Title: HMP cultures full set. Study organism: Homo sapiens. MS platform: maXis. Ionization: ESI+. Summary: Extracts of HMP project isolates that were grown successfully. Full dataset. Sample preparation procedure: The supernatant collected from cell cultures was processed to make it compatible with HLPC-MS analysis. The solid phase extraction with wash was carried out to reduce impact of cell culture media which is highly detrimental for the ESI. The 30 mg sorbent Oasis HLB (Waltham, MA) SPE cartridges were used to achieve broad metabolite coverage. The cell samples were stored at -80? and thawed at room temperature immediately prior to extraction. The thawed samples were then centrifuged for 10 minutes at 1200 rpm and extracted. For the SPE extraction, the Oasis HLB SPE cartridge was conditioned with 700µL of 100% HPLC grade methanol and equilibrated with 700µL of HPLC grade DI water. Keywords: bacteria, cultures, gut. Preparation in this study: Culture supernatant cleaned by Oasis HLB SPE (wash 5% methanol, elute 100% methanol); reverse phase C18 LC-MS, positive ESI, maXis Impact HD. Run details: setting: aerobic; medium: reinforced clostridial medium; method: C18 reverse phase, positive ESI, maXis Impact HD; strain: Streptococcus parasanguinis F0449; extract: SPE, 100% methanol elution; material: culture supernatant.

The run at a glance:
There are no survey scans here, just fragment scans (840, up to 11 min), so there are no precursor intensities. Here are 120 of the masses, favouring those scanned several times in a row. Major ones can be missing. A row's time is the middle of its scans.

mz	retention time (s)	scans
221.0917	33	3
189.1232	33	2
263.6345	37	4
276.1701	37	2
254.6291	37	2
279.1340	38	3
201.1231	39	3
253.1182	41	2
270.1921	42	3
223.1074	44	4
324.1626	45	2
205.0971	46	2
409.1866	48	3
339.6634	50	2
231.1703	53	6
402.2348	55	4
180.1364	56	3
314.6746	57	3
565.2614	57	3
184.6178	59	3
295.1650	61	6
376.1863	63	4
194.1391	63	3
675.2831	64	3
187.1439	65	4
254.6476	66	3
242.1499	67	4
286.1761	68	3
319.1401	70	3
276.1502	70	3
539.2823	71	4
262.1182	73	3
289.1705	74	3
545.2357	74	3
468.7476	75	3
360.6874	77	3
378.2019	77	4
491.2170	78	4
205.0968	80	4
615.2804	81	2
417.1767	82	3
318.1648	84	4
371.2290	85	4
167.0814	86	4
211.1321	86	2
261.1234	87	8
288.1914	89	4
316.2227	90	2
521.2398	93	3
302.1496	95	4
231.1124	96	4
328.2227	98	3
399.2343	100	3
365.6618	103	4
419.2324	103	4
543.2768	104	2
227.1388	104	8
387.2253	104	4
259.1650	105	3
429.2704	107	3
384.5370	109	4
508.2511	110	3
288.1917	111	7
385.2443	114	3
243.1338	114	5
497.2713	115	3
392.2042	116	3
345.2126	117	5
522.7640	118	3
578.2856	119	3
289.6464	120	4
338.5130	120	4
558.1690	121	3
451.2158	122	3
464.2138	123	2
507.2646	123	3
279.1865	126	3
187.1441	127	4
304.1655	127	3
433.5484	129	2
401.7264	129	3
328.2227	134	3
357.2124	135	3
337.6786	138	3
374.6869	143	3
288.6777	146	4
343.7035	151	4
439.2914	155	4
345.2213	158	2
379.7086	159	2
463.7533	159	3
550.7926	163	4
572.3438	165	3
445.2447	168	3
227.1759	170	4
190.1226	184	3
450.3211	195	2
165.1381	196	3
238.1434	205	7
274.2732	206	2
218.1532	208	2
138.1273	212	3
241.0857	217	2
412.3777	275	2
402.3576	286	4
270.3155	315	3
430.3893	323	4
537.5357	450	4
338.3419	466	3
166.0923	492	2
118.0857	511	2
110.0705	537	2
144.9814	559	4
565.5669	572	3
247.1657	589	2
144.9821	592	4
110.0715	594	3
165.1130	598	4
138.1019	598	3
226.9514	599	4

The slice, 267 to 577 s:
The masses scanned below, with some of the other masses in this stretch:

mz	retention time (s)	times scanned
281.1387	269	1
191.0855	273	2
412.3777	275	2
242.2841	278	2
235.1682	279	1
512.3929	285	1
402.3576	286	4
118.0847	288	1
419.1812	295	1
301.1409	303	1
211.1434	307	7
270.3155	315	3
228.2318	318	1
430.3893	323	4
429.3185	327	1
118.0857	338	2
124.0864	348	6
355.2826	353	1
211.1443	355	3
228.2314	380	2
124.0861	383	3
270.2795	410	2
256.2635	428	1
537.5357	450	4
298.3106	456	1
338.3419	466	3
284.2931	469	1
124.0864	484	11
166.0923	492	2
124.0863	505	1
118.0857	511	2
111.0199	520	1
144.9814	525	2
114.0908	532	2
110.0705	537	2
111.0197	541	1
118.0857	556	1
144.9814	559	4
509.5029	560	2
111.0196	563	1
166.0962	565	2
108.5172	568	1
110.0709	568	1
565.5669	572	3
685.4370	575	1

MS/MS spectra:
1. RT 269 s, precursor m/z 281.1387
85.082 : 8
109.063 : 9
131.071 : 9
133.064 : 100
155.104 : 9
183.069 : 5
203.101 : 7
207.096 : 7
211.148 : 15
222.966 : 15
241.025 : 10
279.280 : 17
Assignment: Tentative composition C15H21O5+. Estimated probability 0.61.
Fragment ions:
- m/z 133.064 C9H9O+

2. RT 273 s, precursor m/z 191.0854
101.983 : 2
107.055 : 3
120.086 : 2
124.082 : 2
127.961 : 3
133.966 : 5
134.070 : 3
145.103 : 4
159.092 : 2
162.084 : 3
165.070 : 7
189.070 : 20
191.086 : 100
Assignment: Tentative composition C15H11+.

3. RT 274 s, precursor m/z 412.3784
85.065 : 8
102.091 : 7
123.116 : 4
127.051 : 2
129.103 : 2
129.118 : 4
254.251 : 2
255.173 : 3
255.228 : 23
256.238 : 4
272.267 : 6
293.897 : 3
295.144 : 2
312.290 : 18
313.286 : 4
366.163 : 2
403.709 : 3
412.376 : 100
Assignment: Tentative composition C25H50NO3+.

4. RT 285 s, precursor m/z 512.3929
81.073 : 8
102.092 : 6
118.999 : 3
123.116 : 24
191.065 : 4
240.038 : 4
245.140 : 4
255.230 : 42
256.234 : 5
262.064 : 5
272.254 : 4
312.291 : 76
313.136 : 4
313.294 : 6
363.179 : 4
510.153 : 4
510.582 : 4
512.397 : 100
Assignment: Small ions: 123.116 C9H15+, 102.092 C5H12NO+. No formula scored well. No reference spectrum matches.

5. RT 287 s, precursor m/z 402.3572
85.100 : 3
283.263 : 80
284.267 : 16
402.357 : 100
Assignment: Tentative composition C23H48NO4+. This scan alone may not settle the call. Estimated probability 0.83.
Fragment ions:
- m/z 402.357 C23H48NO4+ (precursor)
- m/z 283.263 C18H35O2+
- m/z 85.100 C6H13+

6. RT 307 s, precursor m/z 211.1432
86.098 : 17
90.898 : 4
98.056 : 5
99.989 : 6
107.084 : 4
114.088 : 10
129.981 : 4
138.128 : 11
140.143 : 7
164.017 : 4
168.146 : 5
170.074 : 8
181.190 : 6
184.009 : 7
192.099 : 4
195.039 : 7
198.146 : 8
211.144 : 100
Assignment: Tentative composition C11H19N2O2+.

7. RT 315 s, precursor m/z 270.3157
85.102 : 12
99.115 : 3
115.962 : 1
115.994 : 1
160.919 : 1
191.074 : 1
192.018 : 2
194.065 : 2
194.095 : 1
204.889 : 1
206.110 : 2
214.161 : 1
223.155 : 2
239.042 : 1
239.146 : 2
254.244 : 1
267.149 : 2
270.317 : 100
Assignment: Small ions: 99.115 C7H15+, 85.102 C6H13+. No formula scored well. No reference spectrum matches.

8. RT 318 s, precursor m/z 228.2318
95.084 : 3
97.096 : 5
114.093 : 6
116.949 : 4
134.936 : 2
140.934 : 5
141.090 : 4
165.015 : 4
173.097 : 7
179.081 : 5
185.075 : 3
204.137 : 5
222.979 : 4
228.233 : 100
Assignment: The ion is C14H30NO+. This scan alone may not settle the call.

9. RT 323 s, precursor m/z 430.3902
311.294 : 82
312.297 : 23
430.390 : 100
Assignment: [M]+ of C25H52NO4; a weak lead is bis(2-hydroxyethyl)-methyl-(2-octadecanoyloxyethyl)azanium, CCCCCCCCCCCCCCCCCC(=O)OCC[N+](C)(CCO)CCO or something close to it. Estimated probability 0.62.
Fragment ions:
- m/z 430.390 C25H52NO4+ (precursor)
- m/z 311.294 C20H39O2+

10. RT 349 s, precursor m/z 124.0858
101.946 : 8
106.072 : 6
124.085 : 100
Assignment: The ion is C6H10N3+. This scan alone may not settle the call.

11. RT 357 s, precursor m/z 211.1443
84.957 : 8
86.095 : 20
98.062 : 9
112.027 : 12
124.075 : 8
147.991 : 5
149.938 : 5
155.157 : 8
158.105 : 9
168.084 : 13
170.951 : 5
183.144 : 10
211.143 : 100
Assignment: C11H19N2O2+; most likely C11H18N2O2 as [M+H]+. No structure assigned.

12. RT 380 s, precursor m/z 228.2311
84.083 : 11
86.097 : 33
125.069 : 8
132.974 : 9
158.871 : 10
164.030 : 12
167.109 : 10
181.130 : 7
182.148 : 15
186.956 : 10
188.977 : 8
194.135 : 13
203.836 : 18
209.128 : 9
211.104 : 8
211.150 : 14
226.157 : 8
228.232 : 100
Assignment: The ion is C14H30NO+. This scan alone may not settle the call.

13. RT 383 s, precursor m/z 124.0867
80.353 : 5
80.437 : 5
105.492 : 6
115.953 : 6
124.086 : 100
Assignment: Tentative composition C6H10N3+. This scan alone may not settle the call.

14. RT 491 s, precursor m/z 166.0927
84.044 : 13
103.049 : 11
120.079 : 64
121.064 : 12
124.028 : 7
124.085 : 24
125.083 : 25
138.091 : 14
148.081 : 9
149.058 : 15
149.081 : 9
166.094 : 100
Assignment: Losses from the precursor: H2O to 148.081. Small ions: 84.044 C4H6NO+. Commonly read as 84.044 (glutamate or glutamine fragment), though other structures fit. No formula scored well. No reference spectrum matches.

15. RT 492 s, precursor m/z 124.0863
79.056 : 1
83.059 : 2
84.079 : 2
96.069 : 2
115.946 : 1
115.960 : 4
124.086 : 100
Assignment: Tentative composition C6H10N3+.

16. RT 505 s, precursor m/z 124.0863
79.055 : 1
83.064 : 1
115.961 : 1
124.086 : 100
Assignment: Tentative composition C6H10N3+.

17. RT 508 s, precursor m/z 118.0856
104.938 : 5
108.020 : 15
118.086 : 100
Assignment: Tentative composition C5H12NO2+. This scan alone may not settle the call.

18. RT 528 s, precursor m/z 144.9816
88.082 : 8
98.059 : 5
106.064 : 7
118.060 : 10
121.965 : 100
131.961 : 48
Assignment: Tentative composition C2H7ClO3P+. Much of the strong signal is not assigned to this ion.

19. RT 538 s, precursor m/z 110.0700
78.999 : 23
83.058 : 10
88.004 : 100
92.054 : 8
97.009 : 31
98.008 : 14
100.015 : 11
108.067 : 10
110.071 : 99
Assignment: C5H8N3+; most likely C5H7N3 as [M+H]+. No structure assigned. Much of the strong signal is not assigned to this ion.

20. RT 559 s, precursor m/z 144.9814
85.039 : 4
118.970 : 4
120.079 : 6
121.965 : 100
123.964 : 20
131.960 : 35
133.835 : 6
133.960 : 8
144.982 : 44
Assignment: Likely inorganic or metal-containing ion. Estimated probability 0.80.

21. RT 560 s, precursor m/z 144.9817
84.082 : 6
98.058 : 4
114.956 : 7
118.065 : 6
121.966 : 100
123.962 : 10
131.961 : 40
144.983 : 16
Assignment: Likely inorganic or metal-containing ion. Estimated probability 0.80.

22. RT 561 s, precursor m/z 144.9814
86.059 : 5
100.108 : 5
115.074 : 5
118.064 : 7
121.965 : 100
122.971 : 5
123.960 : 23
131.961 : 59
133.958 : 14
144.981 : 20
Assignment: Likely inorganic or metal-containing ion. Estimated probability 0.80.

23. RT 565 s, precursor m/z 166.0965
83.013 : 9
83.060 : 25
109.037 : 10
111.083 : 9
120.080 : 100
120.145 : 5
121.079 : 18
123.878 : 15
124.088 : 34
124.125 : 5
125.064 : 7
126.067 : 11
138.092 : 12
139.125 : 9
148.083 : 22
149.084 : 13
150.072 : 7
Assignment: Tentative composition C8H12N3O+. This scan alone may not settle the call.

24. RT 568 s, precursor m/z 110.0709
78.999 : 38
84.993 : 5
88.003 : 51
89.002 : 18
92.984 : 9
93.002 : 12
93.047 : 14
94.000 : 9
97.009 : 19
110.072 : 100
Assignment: C5H8N3+; most likely C5H7N3 as [M+H]+. No structure assigned.

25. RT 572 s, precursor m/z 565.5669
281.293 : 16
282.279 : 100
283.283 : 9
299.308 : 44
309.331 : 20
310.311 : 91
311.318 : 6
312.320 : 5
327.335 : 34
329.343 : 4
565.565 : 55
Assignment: The ion is C36H73N2O2+. This scan alone may not settle the call.

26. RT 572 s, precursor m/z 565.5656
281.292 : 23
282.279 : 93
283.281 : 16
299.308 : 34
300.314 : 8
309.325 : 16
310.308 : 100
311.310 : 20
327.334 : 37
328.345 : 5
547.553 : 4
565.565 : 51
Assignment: [M+H]+ of C36H72N2O2; probably N-[2-(hexadecanoylamino)ethyl]octadecanamide, CCCCCCCCCCCCCCCCCC(=O)NCCNC(=O)CCCCCCCCCCCCCCC or a near isomer. Estimated probability 0.73. Class: Fatty Acyls.
Fragment ions:
- m/z 565.565 C36H73N2O2+ (precursor)
- m/z 547.553 C36H71N2O+ loss of H2O
- m/z 327.334 C20H43N2O+
- m/z 310.308 C20H40NO+
- m/z 309.325 C20H41N2+
- m/z 282.279 C18H36NO+
- m/z 281.292 C18H37N2+

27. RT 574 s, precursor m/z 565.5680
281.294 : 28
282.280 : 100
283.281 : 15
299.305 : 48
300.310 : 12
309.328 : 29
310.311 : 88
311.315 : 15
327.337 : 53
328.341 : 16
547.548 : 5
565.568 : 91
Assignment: The ion is C36H73N2O2+. Estimated probability 0.97. Class: Fatty Acyls. This scan alone may not settle the call.
Fragment ions:
- m/z 565.568 C36H73N2O2+ (precursor)
- m/z 327.337 C20H43N2O+
- m/z 310.311 C20H40NO+
- m/z 299.305 C18H39N2O+
- m/z 281.294 C18H37N2+

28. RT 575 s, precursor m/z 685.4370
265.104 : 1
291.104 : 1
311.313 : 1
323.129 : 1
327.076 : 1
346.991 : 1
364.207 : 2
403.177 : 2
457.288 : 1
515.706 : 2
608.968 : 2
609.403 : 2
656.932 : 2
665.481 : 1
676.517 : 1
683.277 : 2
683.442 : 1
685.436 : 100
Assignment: Tentative composition C42H63NaO4P+. This scan alone may not settle the call.

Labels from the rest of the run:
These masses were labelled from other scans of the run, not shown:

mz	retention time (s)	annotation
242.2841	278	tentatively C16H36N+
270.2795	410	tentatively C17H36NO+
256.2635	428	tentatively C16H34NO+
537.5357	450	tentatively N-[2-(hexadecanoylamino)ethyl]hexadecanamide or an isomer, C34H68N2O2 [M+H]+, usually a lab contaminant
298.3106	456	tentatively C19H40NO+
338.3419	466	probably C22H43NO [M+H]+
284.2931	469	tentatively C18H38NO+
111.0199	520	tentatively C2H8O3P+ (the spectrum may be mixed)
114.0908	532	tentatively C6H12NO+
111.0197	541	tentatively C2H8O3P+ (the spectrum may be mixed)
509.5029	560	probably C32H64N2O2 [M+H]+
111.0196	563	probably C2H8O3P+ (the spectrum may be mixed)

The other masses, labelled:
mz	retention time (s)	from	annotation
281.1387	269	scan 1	tentatively C15H21O5+
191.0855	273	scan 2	tentatively C15H11+
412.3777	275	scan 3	tentatively C25H50NO3+
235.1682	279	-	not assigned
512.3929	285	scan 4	not assigned
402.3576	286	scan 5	tentatively C23H48NO4+
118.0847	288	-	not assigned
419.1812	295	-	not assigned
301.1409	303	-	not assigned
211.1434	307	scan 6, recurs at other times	tentatively C11H19N2O2+ (perhaps background, or a peak's tail)
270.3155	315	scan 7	not assigned
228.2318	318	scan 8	probably C14H30NO+
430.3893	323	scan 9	tentatively bis(2-hydroxyethyl)-methyl-(2-octadecanoyloxyethyl)azanium or an isomer, C25H52NO4 [M]+, usually a lab contaminant
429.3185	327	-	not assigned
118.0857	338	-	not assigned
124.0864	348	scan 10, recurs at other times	probably C6H10N3+ (perhaps background, or a peak's tail)
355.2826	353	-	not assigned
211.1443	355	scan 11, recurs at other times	probably C11H18N2O2 [M+H]+ (perhaps background, or a peak's tail)
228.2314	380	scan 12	probably C14H30NO+
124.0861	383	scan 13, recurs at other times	tentatively C6H10N3+ (perhaps background, or a peak's tail)
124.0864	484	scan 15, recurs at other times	tentatively C6H10N3+ (perhaps background, or a peak's tail)
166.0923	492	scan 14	not assigned
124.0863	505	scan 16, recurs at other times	tentatively C6H10N3+ (perhaps background, or a peak's tail)
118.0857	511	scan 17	tentatively C5H12NO2+
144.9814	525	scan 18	tentatively C2H7ClO3P+ (the spectrum may be mixed)
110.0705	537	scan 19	probably C5H7N3 [M+H]+ (the spectrum may be mixed)
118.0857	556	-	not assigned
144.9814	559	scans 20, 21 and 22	probably an inorganic or metal-containing ion
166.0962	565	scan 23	tentatively C8H12N3O+
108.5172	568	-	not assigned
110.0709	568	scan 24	probably C5H7N3 [M+H]+
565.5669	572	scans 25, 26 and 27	likely N-[2-(hexadecanoylamino)ethyl]octadecanamide or an isomer, C36H72N2O2 [M+H]+, usually a lab contaminant
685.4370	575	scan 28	tentatively C42H63NaO4P+